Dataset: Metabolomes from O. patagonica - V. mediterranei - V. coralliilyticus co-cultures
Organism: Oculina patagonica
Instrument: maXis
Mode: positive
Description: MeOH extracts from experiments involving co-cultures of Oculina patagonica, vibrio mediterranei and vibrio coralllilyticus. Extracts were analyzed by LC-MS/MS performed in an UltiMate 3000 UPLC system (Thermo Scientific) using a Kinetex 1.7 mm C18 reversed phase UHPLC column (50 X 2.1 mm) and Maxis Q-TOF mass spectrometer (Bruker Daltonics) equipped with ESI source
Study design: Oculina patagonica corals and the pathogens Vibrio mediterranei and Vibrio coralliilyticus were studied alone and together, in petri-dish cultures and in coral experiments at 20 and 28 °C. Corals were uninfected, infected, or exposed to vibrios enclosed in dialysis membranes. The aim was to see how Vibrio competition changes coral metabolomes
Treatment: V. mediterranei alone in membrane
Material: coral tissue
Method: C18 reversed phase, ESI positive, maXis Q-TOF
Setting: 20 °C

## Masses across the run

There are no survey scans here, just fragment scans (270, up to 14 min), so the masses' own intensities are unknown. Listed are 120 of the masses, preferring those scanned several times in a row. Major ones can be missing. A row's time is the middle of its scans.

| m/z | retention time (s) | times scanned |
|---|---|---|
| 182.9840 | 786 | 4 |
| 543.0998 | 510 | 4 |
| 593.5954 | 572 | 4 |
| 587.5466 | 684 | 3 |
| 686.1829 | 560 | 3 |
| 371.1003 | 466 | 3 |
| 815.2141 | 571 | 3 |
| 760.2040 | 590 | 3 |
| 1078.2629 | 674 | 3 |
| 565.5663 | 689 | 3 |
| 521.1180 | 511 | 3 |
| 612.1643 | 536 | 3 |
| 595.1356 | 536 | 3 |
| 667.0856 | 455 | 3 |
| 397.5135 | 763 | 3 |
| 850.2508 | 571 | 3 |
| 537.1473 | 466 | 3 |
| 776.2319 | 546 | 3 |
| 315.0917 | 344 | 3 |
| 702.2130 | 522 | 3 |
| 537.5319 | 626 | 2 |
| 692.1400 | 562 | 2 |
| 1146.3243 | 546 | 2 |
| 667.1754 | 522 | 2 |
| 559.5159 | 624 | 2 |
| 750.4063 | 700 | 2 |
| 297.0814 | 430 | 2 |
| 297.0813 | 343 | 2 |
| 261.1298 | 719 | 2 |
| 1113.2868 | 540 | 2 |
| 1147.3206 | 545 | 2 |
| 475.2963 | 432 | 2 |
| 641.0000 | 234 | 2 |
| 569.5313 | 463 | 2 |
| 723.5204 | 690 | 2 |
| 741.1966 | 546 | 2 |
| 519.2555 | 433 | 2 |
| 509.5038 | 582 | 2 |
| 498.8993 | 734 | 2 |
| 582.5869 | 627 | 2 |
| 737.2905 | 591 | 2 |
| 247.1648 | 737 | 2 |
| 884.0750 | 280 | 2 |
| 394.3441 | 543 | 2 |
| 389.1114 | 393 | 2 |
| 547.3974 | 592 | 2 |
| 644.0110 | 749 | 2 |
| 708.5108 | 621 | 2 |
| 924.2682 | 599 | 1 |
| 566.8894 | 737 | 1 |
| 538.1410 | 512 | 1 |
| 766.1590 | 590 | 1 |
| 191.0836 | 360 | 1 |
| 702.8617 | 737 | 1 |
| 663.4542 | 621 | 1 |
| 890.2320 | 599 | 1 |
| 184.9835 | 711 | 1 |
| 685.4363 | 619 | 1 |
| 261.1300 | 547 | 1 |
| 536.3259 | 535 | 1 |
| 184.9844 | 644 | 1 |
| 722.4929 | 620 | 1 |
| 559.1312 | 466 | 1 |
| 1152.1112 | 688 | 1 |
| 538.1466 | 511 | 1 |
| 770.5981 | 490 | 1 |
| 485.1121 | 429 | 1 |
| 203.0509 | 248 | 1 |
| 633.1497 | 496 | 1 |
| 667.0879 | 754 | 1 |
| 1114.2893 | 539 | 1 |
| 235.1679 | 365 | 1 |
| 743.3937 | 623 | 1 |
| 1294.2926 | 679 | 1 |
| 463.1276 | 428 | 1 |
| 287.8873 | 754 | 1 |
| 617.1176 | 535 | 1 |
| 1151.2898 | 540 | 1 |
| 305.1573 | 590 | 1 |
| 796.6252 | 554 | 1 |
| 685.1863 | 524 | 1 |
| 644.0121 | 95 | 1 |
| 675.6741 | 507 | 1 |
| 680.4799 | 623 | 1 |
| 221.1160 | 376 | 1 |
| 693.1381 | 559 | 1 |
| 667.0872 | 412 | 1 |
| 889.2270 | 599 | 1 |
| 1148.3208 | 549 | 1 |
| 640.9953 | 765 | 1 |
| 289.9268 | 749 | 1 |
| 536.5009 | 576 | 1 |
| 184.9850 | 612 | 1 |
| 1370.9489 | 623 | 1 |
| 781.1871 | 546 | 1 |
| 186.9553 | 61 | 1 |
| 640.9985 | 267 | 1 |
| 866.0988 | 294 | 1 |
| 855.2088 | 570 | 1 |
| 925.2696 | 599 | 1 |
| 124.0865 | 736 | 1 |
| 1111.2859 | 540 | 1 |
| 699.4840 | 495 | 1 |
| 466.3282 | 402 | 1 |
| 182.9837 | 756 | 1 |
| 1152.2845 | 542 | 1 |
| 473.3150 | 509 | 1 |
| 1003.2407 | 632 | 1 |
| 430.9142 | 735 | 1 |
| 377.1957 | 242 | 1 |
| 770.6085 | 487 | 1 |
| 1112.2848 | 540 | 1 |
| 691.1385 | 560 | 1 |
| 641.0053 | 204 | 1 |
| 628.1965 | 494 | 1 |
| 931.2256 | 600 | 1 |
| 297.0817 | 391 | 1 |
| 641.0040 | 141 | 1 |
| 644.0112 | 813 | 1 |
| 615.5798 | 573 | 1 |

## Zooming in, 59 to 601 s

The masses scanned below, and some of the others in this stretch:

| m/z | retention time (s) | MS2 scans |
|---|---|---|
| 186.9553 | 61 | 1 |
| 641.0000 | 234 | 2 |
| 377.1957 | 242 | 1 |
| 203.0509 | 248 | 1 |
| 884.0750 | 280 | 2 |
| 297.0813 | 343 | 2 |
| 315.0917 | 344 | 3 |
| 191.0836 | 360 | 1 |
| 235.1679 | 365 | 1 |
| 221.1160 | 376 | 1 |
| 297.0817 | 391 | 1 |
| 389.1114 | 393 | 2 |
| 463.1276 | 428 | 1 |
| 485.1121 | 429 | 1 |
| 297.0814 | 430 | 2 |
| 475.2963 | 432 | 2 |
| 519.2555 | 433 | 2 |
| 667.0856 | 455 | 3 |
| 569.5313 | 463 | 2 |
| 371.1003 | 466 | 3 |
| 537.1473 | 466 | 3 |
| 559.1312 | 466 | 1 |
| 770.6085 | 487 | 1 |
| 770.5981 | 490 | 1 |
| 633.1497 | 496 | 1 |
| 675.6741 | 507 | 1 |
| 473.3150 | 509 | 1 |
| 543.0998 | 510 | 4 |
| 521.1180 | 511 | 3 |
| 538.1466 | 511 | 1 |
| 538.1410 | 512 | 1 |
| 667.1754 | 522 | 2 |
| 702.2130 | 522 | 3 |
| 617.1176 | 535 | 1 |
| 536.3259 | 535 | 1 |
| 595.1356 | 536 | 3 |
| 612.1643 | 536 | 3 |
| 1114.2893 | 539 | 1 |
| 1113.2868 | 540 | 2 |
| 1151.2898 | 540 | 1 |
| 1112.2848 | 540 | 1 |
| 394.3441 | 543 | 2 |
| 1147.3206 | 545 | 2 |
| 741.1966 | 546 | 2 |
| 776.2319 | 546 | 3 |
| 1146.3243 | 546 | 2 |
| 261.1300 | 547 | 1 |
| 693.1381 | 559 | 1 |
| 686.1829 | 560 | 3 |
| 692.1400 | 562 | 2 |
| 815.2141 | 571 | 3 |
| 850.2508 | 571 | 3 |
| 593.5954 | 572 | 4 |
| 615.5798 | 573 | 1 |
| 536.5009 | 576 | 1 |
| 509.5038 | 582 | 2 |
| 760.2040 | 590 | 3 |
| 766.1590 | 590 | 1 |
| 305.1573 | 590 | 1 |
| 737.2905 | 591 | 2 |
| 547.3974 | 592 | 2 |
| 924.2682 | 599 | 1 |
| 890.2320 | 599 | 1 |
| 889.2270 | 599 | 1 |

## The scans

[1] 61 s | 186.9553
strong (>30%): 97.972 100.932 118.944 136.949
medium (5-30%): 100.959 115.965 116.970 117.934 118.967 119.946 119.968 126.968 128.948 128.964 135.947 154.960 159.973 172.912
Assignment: Likely inorganic or metal-containing ion. This scan alone may not settle the call.

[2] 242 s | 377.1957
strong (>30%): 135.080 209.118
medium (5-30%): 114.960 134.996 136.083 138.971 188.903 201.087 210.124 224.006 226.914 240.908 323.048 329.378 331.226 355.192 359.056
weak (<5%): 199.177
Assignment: Likely Bisphenol A bis(2,3-dihydroxypropyl) ether, CC(C)(c1ccc(OCC(O)CO)cc1)c1ccc(OCC(O)CO)cc1 (C21H28O6, [M+H]+). Much of the strong signal is not assigned to this ion.

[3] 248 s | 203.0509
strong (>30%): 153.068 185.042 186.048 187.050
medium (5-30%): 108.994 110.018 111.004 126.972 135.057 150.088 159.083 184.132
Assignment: Composition C12H11OS+; not identified further. This scan alone may not settle the call.

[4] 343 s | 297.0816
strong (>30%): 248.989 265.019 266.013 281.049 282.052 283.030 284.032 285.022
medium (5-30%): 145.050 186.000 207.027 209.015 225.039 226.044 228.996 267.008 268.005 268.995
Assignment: Likely siloxane background ion.

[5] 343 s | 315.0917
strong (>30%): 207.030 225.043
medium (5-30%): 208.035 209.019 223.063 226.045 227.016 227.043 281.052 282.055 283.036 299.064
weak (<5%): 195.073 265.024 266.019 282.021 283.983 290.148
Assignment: Likely siloxane background ion.

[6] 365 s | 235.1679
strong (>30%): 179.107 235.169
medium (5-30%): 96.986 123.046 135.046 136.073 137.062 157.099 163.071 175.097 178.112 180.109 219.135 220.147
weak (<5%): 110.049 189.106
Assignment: [M+H]+ of C15H22O2; best candidate, uncertain: 3,5-Ditert-butyl-4-hydroxybenzaldehyde, CC(C)(C)c1cc(C=O)cc(C(C)(C)C)c1O. This scan alone may not settle the call.
Fragment ions:
- 179.107 C11H15O2+ loss of C4H8
- 235.169 C15H23O2+ precursor
Chance of each structure for C15H22O2 [M+H]+:
- 68% 3,5-Ditert-butyl-4-hydroxybenzaldehyde, CC(C)(C)c1cc(C=O)cc(C(C)(C)C)c1O
- 17% 3,5-Di-tert-butylsalicylaldehyde, CC(C)(C)c1cc(C=O)c(O)c(C(C)(C)C)c1
- 15% not listed

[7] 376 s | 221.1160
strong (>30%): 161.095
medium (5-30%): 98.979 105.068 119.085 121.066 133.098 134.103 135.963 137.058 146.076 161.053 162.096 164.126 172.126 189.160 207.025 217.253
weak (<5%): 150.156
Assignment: Likely formula C13H16O3 ([M+H]+, ion C13H17O3+). This scan alone may not settle the call.
Fragment ions:
- 119.085 C9H11+
- 121.066 C8H9O+
- 161.095 C11H13O+ loss of C2H4O2

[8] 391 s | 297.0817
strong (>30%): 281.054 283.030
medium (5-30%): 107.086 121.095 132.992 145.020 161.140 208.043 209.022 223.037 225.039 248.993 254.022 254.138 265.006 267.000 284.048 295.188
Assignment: Likely siloxane background ion. This scan alone may not settle the call.

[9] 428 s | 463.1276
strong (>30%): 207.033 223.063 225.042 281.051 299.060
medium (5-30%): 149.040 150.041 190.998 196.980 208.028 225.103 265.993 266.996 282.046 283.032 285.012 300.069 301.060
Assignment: No confident formula. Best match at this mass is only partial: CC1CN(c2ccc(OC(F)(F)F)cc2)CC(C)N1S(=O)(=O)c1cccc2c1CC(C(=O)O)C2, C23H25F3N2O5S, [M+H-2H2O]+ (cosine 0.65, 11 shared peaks).

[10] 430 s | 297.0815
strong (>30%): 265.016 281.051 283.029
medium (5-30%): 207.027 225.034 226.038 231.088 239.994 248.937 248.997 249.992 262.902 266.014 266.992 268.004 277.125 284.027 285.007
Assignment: Likely siloxane background ion. This scan alone may not settle the call.

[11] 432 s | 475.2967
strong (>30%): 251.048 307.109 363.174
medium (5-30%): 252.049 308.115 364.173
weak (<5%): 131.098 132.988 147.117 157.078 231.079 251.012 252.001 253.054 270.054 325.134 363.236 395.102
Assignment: Likely formula C28H43O4P ([M+H]+, ion C28H44O4P+). Class: Organic phosphoric acids and derivatives.
Fragment ions:
- 147.117 C11H15+
- 307.109 C16H20O4P+
- 363.174 C20H28O4P+

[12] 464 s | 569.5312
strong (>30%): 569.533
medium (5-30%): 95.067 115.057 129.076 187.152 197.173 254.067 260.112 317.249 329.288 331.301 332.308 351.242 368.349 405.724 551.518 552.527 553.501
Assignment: Precursor loses H2O to 551.518. Tentative formulas, best first: C39H69O2+, score 0.68. If right, neutral C39H68O2, [M+H]+. Assuming C39H69O2+: fragment formulas: 553.501 C38H65O2+, 551.518 C39H67O+, 331.301 C23H39O+, 317.249 C21H33O2+. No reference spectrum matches.

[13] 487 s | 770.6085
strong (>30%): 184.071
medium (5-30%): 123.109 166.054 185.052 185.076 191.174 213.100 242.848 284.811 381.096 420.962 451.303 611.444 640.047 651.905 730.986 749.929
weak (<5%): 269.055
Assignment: Best ion formula, uncertain: C44H85NO7P+.

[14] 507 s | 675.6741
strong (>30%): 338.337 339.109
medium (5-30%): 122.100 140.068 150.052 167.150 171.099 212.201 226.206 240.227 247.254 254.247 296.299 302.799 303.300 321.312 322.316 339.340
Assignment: Composition C44H87N2O2+; not identified further. This scan alone may not settle the call. Much of the strong signal is not assigned to this ion.

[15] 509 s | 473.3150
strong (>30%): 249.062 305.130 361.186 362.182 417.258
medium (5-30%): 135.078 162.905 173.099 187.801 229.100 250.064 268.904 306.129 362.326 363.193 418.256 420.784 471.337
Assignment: Best ion formula, uncertain: C29H46O3P+. This scan alone may not settle the call. Much of the strong signal is not assigned to this ion.

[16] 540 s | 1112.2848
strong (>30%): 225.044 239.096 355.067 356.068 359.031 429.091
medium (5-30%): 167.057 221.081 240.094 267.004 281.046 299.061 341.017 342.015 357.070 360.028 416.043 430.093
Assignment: Likely siloxane background ion.

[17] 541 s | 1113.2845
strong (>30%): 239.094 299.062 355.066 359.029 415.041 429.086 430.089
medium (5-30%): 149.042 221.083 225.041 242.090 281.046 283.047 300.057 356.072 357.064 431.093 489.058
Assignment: Likely siloxane background ion.

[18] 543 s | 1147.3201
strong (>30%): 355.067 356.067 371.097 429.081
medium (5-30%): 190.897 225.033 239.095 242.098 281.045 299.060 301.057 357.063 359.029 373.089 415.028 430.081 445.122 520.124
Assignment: Likely siloxane background ion. This scan alone may not settle the call.

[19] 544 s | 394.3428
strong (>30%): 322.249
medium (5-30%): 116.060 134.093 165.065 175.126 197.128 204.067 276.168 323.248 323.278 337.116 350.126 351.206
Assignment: Composition C28H44N+; not identified further. This scan alone may not settle the call.

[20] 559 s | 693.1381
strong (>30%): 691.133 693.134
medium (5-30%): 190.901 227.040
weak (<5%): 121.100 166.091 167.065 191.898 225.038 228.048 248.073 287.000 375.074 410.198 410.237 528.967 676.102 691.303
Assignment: No confident formula. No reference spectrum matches.

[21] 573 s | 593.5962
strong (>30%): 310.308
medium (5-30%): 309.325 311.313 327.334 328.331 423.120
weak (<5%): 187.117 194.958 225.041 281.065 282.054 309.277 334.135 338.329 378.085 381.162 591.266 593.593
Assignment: Best ion formula, uncertain: C38H77N2O2+. This scan alone may not settle the call.

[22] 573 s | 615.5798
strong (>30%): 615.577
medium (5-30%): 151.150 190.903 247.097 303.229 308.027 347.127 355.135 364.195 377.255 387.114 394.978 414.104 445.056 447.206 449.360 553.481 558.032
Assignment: Composition C38H76N2NaO2+; not identified further. Another ion of the same compound would help confirm this.

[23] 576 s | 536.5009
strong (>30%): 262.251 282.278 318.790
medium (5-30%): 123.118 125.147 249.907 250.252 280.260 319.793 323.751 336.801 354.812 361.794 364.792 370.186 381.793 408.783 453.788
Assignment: Best ion formula, uncertain: C34H66NO3+. This scan alone may not settle the call. Much of the strong signal is not assigned to this ion.

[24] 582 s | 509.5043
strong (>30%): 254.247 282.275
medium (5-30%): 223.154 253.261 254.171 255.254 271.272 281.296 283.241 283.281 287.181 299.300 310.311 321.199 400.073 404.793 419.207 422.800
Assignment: Composition C32H65N2O2+; not identified further. This scan alone may not settle the call.

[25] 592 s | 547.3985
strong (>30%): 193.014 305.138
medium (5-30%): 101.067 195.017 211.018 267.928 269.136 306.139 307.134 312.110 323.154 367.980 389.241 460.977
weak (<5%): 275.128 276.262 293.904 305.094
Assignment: Likely formula C33H54O6 ([M+H]+, ion C33H55O6+). This scan alone may not settle the call.
Fragment ions:
- 193.014 C9H5O5+
- 275.128 C16H19O4+
- 305.138 C17H21O5+
Chance of each structure for C33H54O6 [M+H]+:
- 35% trioctyl benzene-1,2,4-tricarboxylate, CCCCCCCCOC(=O)c1ccc(C(=O)OCCCCCCCC)c(C(=O)OCCCCCCCC)c1
- 23% Tris(2-ethylhexyl)trimellitate, CCCCC(CC)COC(=O)c1ccc(C(=O)OCC(CC)CCCC)c(C(=O)OCC(CC)CCCC)c1
- 42% not listed

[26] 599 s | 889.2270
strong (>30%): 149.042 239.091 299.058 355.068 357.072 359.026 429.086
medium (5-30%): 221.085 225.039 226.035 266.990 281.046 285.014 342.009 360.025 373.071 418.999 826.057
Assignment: Likely siloxane background ion. This scan alone may not settle the call.

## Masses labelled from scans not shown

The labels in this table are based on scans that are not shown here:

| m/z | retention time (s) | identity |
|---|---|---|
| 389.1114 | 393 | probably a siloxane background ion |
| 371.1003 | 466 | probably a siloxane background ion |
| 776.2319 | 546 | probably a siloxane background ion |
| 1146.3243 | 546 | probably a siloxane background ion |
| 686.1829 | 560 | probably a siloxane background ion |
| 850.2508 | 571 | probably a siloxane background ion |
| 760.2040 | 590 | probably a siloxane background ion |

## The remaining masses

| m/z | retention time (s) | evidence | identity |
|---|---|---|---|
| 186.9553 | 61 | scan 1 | probably an inorganic or metal-containing ion |
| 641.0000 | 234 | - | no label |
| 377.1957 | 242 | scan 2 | likely Bisphenol A bis(2,3-dihydroxypropyl) ether, C21H28O6 [M+H]+ (the spectrum may be mixed), usually a lab contaminant |
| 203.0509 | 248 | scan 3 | probably C12H11OS+ |
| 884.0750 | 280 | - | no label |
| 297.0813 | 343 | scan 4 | probably a siloxane background ion |
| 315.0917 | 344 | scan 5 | probably a siloxane background ion |
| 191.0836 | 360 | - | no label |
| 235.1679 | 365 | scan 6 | tentatively 3,5-Ditert-butyl-4-hydroxybenzaldehyde, C15H22O2 [M+H]+, usually a lab contaminant |
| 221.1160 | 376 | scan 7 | probably C13H16O3 [M+H]+ |
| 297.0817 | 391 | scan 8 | probably a siloxane background ion |
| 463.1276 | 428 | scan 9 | no label |
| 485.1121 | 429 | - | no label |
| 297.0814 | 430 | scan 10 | probably a siloxane background ion |
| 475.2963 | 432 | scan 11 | probably C28H43O4P [M+H]+ |
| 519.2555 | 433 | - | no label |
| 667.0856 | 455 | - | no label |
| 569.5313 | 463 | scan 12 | no label |
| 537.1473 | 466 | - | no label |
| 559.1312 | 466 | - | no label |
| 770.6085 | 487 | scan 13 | tentatively C44H85NO7P+ |
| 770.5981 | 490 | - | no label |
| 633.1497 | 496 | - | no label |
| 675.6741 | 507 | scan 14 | probably C44H87N2O2+ (the spectrum may be mixed) |
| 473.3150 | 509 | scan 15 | tentatively C29H46O3P+ (the spectrum may be mixed) |
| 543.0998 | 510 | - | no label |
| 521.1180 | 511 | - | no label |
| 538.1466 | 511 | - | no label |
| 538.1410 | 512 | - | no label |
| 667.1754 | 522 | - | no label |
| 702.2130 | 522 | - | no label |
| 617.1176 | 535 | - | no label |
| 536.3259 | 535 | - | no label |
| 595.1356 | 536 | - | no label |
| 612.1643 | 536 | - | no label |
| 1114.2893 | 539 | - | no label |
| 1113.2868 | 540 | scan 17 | probably a siloxane background ion |
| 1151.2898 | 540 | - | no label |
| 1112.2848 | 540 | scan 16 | probably a siloxane background ion |
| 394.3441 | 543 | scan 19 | probably C28H44N+ |
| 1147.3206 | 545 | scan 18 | probably a siloxane background ion |
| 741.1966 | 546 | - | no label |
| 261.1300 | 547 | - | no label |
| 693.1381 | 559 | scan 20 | no label |
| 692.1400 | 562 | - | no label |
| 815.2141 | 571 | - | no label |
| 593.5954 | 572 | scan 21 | tentatively C38H77N2O2+ |
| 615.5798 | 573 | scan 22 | probably C38H76N2NaO2+ |
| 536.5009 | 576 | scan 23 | tentatively C34H66NO3+ (the spectrum may be mixed) |
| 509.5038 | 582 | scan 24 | probably C32H65N2O2+ |
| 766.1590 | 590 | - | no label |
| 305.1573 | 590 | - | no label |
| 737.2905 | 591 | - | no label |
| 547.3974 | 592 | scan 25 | probably C33H54O6 [M+H]+ |
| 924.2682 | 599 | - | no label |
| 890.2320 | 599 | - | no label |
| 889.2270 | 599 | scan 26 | probably a siloxane background ion |